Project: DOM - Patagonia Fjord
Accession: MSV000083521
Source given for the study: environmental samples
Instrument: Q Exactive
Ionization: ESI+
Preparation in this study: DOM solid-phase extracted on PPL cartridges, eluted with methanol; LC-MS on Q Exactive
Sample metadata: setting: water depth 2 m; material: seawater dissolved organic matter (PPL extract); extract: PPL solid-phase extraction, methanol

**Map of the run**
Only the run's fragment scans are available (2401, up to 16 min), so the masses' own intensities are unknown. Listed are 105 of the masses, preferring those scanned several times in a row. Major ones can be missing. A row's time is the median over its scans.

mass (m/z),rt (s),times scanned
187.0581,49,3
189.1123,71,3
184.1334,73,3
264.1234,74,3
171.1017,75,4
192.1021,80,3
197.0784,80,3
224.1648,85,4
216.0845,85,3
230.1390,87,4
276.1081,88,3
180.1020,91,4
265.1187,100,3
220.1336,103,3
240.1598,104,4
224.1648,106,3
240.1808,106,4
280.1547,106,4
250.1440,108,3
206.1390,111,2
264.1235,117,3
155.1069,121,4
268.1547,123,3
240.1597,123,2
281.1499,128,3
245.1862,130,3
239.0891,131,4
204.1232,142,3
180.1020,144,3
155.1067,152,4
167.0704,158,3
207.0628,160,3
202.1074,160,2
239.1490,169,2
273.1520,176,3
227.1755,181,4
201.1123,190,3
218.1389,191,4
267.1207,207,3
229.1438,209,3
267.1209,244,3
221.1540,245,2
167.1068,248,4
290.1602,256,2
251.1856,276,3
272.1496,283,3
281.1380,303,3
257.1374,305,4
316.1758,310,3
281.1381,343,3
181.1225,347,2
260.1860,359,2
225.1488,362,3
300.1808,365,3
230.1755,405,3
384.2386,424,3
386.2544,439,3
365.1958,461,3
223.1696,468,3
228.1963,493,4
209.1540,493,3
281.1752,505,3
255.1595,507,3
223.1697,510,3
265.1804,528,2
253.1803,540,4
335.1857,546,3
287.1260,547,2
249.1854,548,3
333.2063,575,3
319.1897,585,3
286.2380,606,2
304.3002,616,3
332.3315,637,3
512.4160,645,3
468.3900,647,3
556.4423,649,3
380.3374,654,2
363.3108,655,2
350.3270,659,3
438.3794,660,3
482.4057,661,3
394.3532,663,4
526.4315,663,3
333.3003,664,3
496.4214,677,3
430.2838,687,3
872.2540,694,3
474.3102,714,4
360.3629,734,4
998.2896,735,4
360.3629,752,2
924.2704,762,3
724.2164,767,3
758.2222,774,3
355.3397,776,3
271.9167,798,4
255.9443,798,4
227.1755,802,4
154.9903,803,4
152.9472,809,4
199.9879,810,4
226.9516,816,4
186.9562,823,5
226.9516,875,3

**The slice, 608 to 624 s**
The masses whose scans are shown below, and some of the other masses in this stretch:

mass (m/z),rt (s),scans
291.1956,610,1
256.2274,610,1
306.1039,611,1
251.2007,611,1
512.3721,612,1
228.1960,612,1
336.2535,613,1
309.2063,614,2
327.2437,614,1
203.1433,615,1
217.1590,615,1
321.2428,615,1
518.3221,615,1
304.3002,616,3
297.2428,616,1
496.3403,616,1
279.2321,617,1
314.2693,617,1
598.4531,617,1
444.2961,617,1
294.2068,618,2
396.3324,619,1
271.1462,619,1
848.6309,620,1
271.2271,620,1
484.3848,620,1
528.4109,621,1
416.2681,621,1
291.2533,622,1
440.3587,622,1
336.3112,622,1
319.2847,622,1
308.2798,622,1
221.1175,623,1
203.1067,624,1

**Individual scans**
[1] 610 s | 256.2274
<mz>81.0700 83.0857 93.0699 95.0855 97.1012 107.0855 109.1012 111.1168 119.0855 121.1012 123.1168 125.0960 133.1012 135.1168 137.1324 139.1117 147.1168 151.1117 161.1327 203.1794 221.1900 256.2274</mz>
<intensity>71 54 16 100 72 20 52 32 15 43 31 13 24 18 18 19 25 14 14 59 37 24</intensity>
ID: Composition C15H30NO2+; not identified further.
Fragment ions:
  81.0700 = C6H9+
  83.0857 = C6H11+
  93.0699 = C7H9+
  95.0855 = C7H11+
  97.1012 = C7H13+
  107.0855 = C8H11+
  109.1012 = C8H13+
  111.1168 = C8H15+
  119.0855 = C9H11+
  123.1168 = C9H15+
  125.0960 = C8H13O+
  135.1168 = C10H15+
  137.1324 = C10H17+
  139.1117 = C9H15O+
  161.1327 = C12H17+
  203.1794 = C15H23+
  221.1900 = C15H25O+
  256.2274 = C15H30NO2+ (precursor)

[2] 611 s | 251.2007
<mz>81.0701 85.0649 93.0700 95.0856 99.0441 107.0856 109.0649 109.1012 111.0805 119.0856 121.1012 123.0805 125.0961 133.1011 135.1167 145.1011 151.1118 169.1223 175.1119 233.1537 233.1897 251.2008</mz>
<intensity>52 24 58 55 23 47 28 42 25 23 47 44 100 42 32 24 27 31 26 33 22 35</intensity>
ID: Composition C16H27O2+; not identified further.
Fragment ions:
  81.0701 = C6H9+
  85.0649 = C5H9O+
  93.0700 = C7H9+
  95.0856 = C7H11+
  99.0441 = C5H7O2+
  107.0856 = C8H11+
  109.0649 = C7H9O+
  109.1012 = C8H13+
  111.0805 = C7H11O+
  119.0856 = C9H11+
  125.0961 = C8H13O+
  135.1167 = C10H15+
  151.1118 = C10H15O+
  169.1223 = C10H17O2+
  233.1897 = C16H25O+
  251.2008 = C16H27O2+ (precursor)

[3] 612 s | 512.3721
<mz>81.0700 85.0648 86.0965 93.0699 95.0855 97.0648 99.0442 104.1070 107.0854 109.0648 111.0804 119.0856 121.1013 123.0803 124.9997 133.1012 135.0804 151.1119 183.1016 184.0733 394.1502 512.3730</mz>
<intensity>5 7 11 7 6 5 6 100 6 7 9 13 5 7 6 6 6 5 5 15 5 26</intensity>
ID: Likely formula C25H54NO7P ([M+H]+, ion C25H55NO7P+). Class: Glycerophospholipids.
Candidates for C25H54NO7P [M+H]+, with the chance of each:
  1-O-(2-methoxyhexadecyl)-glycerol-3-phosphocholine, CCCCCCCCCCCCCCC(COCC(O)COP(=O)([O-])OCC[N+](C)(C)C)OC (23%)
  other (77%)
Fragment ions:
  81.0700 = C6H9+
  85.0648 = C5H9O+
  86.0965 = C5H12N+
  93.0699 = C7H9+
  95.0855 = C7H11+
  97.0648 = C6H9O+
  99.0442 = C5H7O2+
  104.1070 = C5H14NO+
  107.0854 = C8H11+
  109.0648 = C7H9O+
  111.0804 = C7H11O+
  119.0856 = C9H11+
  124.9997 = C2H6O4P+
  151.1119 = C10H15O+
  183.1016 = C10H15O3+
  184.0733 = C5H15NO4P+
  512.3730 = C25H55NO7P+ (precursor)

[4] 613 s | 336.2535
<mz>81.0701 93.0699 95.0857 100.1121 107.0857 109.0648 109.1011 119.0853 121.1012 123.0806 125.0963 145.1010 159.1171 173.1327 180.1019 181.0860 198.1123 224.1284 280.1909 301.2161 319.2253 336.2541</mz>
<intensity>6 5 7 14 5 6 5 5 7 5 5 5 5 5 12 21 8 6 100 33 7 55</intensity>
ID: Best ion formula, uncertain: C20H34NO3+. This scan alone may not settle the call.
Fragment ions:
  81.0701 = C6H9+
  93.0699 = C7H9+
  95.0857 = C7H11+
  107.0857 = C8H11+
  109.0648 = C7H9O+
  109.1011 = C8H13+
  119.0853 = C9H11+
  125.0963 = C8H13O+
  145.1010 = C11H13+
  159.1171 = C12H15+
  173.1327 = C13H17+
  180.1019 = C10H14NO2+
  181.0860 = C10H13O3+
  198.1123 = C10H16NO3+
  224.1284 = C12H18NO3+
  280.1909 = C16H26NO3+
  301.2161 = C20H29O2+
  336.2541 = C20H34NO3+ (precursor)

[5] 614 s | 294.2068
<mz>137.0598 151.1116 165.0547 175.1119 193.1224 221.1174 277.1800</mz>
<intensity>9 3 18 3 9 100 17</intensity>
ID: Composition C17H28NO3+; not identified further.
Fragment ions:
  137.0598 = C8H9O2+
  165.0547 = C9H9O3+
  193.1224 = C12H17O2+
  221.1174 = C13H17O3+
  277.1800 = C17H25O3+

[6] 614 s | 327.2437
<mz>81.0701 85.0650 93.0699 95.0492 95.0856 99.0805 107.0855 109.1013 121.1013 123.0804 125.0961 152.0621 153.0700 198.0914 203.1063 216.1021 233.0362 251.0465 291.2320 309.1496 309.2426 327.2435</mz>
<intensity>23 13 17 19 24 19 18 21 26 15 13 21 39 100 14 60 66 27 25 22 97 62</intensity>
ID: Fragments with one fitting formula: 125.0961 C8H13O+, 109.1013 C8H13+, 107.0855 C8H11+, 99.0805 C6H11O+, 95.0856 C7H11+, 95.0492 C6H7O+, 93.0699 C7H9+, 85.0650 C5H9O+, 81.0701 C6H9+.

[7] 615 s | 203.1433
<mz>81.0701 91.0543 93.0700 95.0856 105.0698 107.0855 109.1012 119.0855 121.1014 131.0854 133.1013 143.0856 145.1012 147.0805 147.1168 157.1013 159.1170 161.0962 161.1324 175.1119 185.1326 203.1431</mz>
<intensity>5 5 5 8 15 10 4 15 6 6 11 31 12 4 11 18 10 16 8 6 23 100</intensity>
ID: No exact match. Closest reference: 3-(2-methylpropyl)-3a,4,5,6-tetrahydro-2-benzofuran-1(3h)-one, CC(C)CC1OC(=O)C2=CCCCC21 ([M+H-H2O]+ 177.1274), shifted by +26.0157 (+C2H2). Ion formula C14H19O+. Probably C2H2 more (two carbons and a double bond); the site is not known. The scaffold is a hypothesis.
Fragment ions:
  81.0701 = C6H9+
  91.0543 = C7H7+
  93.0700 = C7H9+
  95.0856 = C7H11+
  105.0698 = C8H9+
  107.0855 = C8H11+
  109.1012 = C8H13+
  119.0855 = C9H11+
  131.0854 = C10H11+
  143.0856 = C11H11+
  145.1012 = C11H13+
  147.0805 = C10H11O+
  147.1168 = C11H15+
  157.1013 = C12H13+
  159.1170 = C12H15+
  161.0962 = C11H13O+
  161.1324 = C12H17+
  175.1119 = C12H15O+
  185.1326 = C14H17+
  203.1431 = C14H19O+ (precursor)

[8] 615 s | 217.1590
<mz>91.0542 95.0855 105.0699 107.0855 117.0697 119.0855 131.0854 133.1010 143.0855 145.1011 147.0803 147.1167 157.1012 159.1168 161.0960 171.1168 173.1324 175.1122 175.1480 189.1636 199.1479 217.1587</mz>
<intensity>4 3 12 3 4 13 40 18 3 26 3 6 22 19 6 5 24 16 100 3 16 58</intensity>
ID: Composition C15H21O+; not identified further.
Fragment ions:
  91.0542 = C7H7+
  105.0699 = C8H9+
  117.0697 = C9H9+
  119.0855 = C9H11+
  131.0854 = C10H11+
  145.1011 = C11H13+
  147.1167 = C11H15+
  157.1012 = C12H13+
  159.1168 = C12H15+
  161.0960 = C11H13O+
  171.1168 = C13H15+
  173.1324 = C13H17+
  175.1122 = C12H15O+
  175.1480 = C13H19+
  199.1479 = C15H19+
  217.1587 = C15H21O+ (precursor)

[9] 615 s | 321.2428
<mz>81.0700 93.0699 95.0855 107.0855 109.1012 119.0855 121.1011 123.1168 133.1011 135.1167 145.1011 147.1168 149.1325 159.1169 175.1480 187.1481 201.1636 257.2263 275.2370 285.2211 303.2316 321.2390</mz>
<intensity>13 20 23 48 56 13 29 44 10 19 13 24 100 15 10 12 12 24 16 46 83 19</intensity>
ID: Likely formula C20H32O3 ([M+H]+, ion C20H33O3+). Class: Prenol lipids.
Fragment ions:
  81.0700 = C6H9+
  93.0699 = C7H9+
  95.0855 = C7H11+
  107.0855 = C8H11+
  109.1012 = C8H13+
  119.0855 = C9H11+
  123.1168 = C9H15+
  135.1167 = C10H15+
  145.1011 = C11H13+
  147.1168 = C11H15+
  149.1325 = C11H17+
  159.1169 = C12H15+
  175.1480 = C13H19+
  187.1481 = C14H19+
  201.1636 = C15H21+
  257.2263 = C19H29+
  275.2370 = C19H31O+
  285.2211 = C20H29O+
  303.2316 = C20H31O2+
  321.2390 = C20H33O3+ (precursor)

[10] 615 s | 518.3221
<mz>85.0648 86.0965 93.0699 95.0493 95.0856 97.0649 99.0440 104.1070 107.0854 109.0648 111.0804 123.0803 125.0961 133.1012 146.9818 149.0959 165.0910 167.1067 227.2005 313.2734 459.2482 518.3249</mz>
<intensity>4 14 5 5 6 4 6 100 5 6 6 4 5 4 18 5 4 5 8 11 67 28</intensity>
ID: Level 3: C24H50NO7P | [M+Na]+ | LPC 16:0 or isomer. (lysophosphatidylcholine).
Fragment ions:
  86.0965 = C5H12N+
  95.0856 = C7H11+
  104.1070 = C5H14NO+
  146.9818 = C2H5NaO4P+
  313.2734 = C19H37O3+
  459.2482 = C21H41NaO7P+
  518.3249 = C24H50NNaO7P+ (precursor)

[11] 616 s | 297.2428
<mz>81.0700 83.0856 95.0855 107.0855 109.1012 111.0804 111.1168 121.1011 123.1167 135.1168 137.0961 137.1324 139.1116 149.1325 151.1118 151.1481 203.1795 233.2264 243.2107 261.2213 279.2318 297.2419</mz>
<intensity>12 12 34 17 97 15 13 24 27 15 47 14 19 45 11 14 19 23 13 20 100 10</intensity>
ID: Composition C18H33O3+; not identified further.
Fragment ions:
  81.0700 = C6H9+
  83.0856 = C6H11+
  95.0855 = C7H11+
  107.0855 = C8H11+
  109.1012 = C8H13+
  111.0804 = C7H11O+
  111.1168 = C8H15+
  123.1167 = C9H15+
  135.1168 = C10H15+
  137.0961 = C9H13O+
  137.1324 = C10H17+
  139.1116 = C9H15O+
  149.1325 = C11H17+
  151.1118 = C10H15O+
  151.1481 = C11H19+
  203.1795 = C15H23+
  233.2264 = C17H29+
  243.2107 = C18H27+
  261.2213 = C18H29O+
  279.2318 = C18H31O2+
  297.2419 = C18H33O3+ (precursor)

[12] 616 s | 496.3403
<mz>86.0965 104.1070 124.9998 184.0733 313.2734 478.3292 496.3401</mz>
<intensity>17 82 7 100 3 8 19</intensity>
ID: Comes out with scan 10, and the two masses fit one molecule, C24H50NO7P, as [M+Na]+ there and [M+H]+ here. Lipid: LPC 16:0 (C24H50NO7P, [M+H]+).
Fragment ions:
  86.0965 = C5H12N+
  104.1070 = C5H14NO+
  124.9998 = C2H6O4P+
  184.0733 = C5H15NO4P+
  478.3292 = C24H49NO6P+
  496.3401 = C24H51NO7P+ (precursor)

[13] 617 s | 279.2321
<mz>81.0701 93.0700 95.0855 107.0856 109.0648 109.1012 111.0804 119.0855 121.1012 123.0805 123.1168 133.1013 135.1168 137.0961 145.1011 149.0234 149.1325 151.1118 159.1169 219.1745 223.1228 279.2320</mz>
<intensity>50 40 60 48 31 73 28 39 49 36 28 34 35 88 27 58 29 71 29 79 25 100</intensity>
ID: Composition C18H31O2+; not identified further.
Fragment ions:
  81.0701 = C6H9+
  93.0700 = C7H9+
  95.0855 = C7H11+
  107.0856 = C8H11+
  109.0648 = C7H9O+
  109.1012 = C8H13+
  111.0804 = C7H11O+
  119.0855 = C9H11+
  123.1168 = C9H15+
  135.1168 = C10H15+
  137.0961 = C9H13O+
  145.1011 = C11H13+
  149.1325 = C11H17+
  151.1118 = C10H15O+
  219.1745 = C15H23O+
  279.2320 = C18H31O2+ (precursor)

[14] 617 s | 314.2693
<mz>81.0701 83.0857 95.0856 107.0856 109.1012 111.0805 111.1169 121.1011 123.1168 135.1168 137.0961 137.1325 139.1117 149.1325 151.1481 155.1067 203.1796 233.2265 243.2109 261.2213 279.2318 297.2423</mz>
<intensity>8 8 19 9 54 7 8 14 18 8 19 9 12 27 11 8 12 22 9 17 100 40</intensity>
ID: Composition C18H36NO3+; not identified further.
Fragment ions:
  81.0701 = C6H9+
  83.0857 = C6H11+
  95.0856 = C7H11+
  107.0856 = C8H11+
  109.1012 = C8H13+
  111.0805 = C7H11O+
  111.1169 = C8H15+
  123.1168 = C9H15+
  135.1168 = C10H15+
  137.0961 = C9H13O+
  137.1325 = C10H17+
  139.1117 = C9H15O+
  149.1325 = C11H17+
  151.1481 = C11H19+
  155.1067 = C9H15O2+
  203.1796 = C15H23+
  233.2265 = C17H29+
  243.2109 = C18H27+
  261.2213 = C18H29O+
  279.2318 = C18H31O2+
  297.2423 = C18H33O3+

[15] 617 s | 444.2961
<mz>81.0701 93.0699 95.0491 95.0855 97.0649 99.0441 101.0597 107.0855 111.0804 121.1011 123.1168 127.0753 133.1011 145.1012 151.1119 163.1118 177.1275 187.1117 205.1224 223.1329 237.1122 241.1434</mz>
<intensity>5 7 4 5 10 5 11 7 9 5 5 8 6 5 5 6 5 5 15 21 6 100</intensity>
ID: Composition C23H42NO7+; not identified further.
Fragment ions:
  81.0701 = C6H9+
  93.0699 = C7H9+
  95.0491 = C6H7O+
  95.0855 = C7H11+
  97.0649 = C6H9O+
  99.0441 = C5H7O2+
  101.0597 = C5H9O2+
  107.0855 = C8H11+
  111.0804 = C7H11O+
  123.1168 = C9H15+
  127.0753 = C7H11O2+
  145.1012 = C11H13+
  151.1119 = C10H15O+
  163.1118 = C11H15O+
  177.1275 = C12H17O+
  187.1117 = C13H15O+
  205.1224 = C13H17O2+
  223.1329 = C13H19O3+
  237.1122 = C13H17O4+
  241.1434 = C13H21O4+

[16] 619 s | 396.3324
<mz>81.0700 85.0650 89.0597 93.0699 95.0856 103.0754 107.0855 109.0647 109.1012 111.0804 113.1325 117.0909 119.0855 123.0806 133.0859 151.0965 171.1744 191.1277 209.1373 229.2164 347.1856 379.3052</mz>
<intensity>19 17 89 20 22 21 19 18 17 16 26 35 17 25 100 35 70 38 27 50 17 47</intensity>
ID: Best ion formula, uncertain: C20H46NO6+.
Candidates for C20H42O6 [M+NH4]+, with the chance of each:
  2-[2-[2-[2-(2-decoxyethoxy)ethoxy]ethoxy]ethoxy]ethanol, CCCCCCCCCCOCCOCCOCCOCCOCCO (18%)
  CCCCCCCCCCC(O)COCCOCCOCCOCCO (4%)
  other (78%)
Fragment ions:
  81.0700 = C6H9+
  85.0650 = C5H9O+
  89.0597 = C4H9O2+
  93.0699 = C7H9+
  95.0856 = C7H11+
  103.0754 = C5H11O2+
  107.0855 = C8H11+
  109.0647 = C7H9O+
  109.1012 = C8H13+
  111.0804 = C7H11O+
  113.1325 = C8H17+
  117.0909 = C6H13O2+
  119.0855 = C9H11+
  151.0965 = C6H15O4+
  171.1744 = C11H23O+
  191.1277 = C9H19O4+
  379.3052 = C20H43O6+

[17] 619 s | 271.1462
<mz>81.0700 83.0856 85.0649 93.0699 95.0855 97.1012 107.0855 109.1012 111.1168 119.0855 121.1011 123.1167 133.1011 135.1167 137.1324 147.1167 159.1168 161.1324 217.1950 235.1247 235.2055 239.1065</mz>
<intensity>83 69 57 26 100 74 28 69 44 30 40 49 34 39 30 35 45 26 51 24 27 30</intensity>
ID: Best ion formula, uncertain: C14H24O3P+. This spectrum alone may not be enough to confirm it.
Candidates for C14H23O3P [M+H]+, with the chance of each:
  (2,4-ditert-butylphenyl) dihydrogen phosphite, CC(C)(C)c1ccc(OP(O)O)c(C(C)(C)C)c1 (19%)
  other (81%)
Fragment ions:
  81.0700 = C6H9+
  83.0856 = C6H11+
  93.0699 = C7H9+
  95.0855 = C7H11+
  97.1012 = C7H13+
  107.0855 = C8H11+
  109.1012 = C8H13+
  111.1168 = C8H15+
  119.0855 = C9H11+
  123.1167 = C9H15+
  135.1167 = C10H15+
  137.1324 = C10H17+
  147.1167 = C11H15+
  159.1168 = C12H15+
  161.1324 = C12H17+

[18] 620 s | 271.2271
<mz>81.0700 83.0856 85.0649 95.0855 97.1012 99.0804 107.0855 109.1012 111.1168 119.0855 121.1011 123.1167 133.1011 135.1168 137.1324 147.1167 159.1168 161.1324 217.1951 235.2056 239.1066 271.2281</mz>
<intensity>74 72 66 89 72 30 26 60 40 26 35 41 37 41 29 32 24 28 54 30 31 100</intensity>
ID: Likely formula C16H30O3 ([M+H]+, ion C16H31O3+).
Fragment ions:
  81.0700 = C6H9+
  83.0856 = C6H11+
  85.0649 = C5H9O+
  95.0855 = C7H11+
  97.1012 = C7H13+
  99.0804 = C6H11O+
  107.0855 = C8H11+
  109.1012 = C8H13+
  111.1168 = C8H15+
  119.0855 = C9H11+
  123.1167 = C9H15+
  135.1168 = C10H15+
  137.1324 = C10H17+
  147.1167 = C11H15+
  217.1951 = C16H25+
  235.2056 = C16H27O+
  271.2281 = C16H31O3+ (precursor)

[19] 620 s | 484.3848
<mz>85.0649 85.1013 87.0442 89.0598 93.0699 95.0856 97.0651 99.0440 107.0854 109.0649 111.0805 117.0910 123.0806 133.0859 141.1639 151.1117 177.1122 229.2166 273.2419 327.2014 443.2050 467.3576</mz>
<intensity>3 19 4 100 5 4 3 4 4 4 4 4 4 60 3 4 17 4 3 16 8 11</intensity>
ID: Likely formula C24H50O8 ([M+NH4]+, ion C24H54NO8+).
Candidates for C24H50O8 [M+NH4]+, with the chance of each:
  CCCCCCCCCCOCCOCCOCCOCCOCCOCCOCCO (50%)
  other (50%)
Fragment ions:
  85.1013 = C6H13+
  89.0598 = C4H9O2+
  93.0699 = C7H9+
  99.0440 = C5H7O2+
  109.0649 = C7H9O+
  111.0805 = C7H11O+
  177.1122 = C8H17O4+
  327.2014 = C14H31O8+
  467.3576 = C24H51O8+

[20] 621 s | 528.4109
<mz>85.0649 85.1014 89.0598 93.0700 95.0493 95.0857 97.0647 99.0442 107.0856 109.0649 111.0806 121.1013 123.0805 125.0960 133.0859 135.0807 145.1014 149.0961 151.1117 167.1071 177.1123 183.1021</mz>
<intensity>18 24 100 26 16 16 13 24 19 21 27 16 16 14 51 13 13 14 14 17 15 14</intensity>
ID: Likely formula C26H54O9 ([M+NH4]+, ion C26H58NO9+). Class: Organooxygen compounds. This scan alone may not settle the call.
Candidates for C26H54O9 [M+NH4]+, with the chance of each:
  CCCCCCCCCCOCCOCCOCCOCCOCCOCCOCCOCCO (42%)
  CC(C)CCCCCCCOCCOCCOCCOCCOCCOCCOCCOCCO (4%)
  other (54%)
Fragment ions:
  85.0649 = C5H9O+
  85.1014 = C6H13+
  89.0598 = C4H9O2+
  93.0700 = C7H9+
  95.0493 = C6H7O+
  95.0857 = C7H11+
  97.0647 = C6H9O+
  99.0442 = C5H7O2+
  107.0856 = C8H11+
  109.0649 = C7H9O+
  111.0806 = C7H11O+
  125.0960 = C8H13O+
  145.1014 = C11H13+
  151.1117 = C10H15O+
  167.1071 = C10H15O2+
  177.1123 = C8H17O4+
  183.1021 = C10H15O3+

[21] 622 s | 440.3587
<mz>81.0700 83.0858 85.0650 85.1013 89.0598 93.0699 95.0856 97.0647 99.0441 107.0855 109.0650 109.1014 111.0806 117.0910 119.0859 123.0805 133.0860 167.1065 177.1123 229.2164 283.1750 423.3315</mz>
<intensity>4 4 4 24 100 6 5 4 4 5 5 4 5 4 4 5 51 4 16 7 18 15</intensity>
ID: Likely formula C22H46O7 ([M+NH4]+, ion C22H50NO7+). Class: Organooxygen compounds.
Candidates for C22H46O7 [M+NH4]+, with the chance of each:
  CCCCCCCCCCOCCOCCOCCOCCOCCOCCO (45%)
  CC(C)CCCCCCCOCCOCCOCCOCCOCCOCCO (6%)
  other (49%)
Fragment ions:
  81.0700 = C6H9+
  85.0650 = C5H9O+
  85.1013 = C6H13+
  89.0598 = C4H9O2+
  93.0699 = C7H9+
  95.0856 = C7H11+
  99.0441 = C5H7O2+
  107.0855 = C8H11+
  109.0650 = C7H9O+
  111.0806 = C7H11O+
  117.0910 = C6H13O2+
  177.1123 = C8H17O4+
  229.2164 = C14H29O2+
  283.1750 = C12H27O7+
  423.3315 = C22H47O7+

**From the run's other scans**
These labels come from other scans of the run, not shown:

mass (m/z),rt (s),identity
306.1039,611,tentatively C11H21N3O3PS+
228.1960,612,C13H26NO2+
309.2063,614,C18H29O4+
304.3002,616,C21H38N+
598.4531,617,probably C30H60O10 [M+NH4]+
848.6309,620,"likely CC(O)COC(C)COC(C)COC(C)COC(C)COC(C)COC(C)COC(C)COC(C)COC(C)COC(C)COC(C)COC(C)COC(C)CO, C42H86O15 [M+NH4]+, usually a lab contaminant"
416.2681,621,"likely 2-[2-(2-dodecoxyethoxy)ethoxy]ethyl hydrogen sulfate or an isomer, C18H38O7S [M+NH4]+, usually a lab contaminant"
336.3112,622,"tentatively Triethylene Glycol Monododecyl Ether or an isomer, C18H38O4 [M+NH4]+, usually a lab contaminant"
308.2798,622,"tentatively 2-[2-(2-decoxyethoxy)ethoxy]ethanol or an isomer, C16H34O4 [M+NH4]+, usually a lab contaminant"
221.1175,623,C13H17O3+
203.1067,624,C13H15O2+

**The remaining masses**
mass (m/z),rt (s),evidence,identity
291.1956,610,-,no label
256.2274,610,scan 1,C15H30NO2+
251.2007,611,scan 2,C16H27O2+
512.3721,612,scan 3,probably C25H54NO7P [M+H]+
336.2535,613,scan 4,tentatively C20H34NO3+
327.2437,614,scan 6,no label
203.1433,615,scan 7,C14H19O+
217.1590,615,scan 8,C15H21O+
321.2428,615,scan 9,probably C20H32O3 [M+H]+
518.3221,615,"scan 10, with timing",probably [M+Na]+ of the molecule that gives 496.3403 (LPC 16:0)
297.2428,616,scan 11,C18H33O3+
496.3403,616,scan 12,"LPC 16:0, C24H50NO7P [M+H]+"
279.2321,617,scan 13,C18H31O2+
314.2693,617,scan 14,C18H36NO3+
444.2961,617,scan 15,C23H42NO7+
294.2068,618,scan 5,C17H28NO3+
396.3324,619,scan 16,tentatively C20H46NO6+
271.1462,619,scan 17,tentatively C14H24O3P+
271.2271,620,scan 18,probably C16H30O3 [M+H]+
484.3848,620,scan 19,probably C24H50O8 [M+NH4]+
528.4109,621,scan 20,probably C26H54O9 [M+NH4]+
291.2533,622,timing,"probably [M+H]+ of the molecule that gives 308.2798 (tentatively 2-[2-(2-decoxyethoxy)ethoxy]ethanol or an isomer), usually a lab contaminant"
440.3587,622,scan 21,probably C22H46O7 [M+NH4]+
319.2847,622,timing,"probably [M+H]+ of the molecule that gives 336.3112 (tentatively Triethylene Glycol Monododecyl Ether or an isomer), usually a lab contaminant"

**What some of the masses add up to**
- At 616 s, 2 masses probably come from one molecule, LPC 16:0 (C24H50NO7P): 496.3403 [M+H]+ and 518.3221 [M+Na]+.
- At 622 s, 2 masses probably come from one molecule, tentatively Triethylene Glycol Monododecyl Ether or an isomer (C18H38O4), usually a lab contaminant: 336.3112 [M+NH4]+ and 319.2847 [M+H]+.
- At 622 s, 2 masses probably come from one molecule, tentatively 2-[2-(2-decoxyethoxy)ethoxy]ethanol or an isomer (C16H34O4), usually a lab contaminant: 308.2798 [M+NH4]+ and 291.2533 [M+H]+.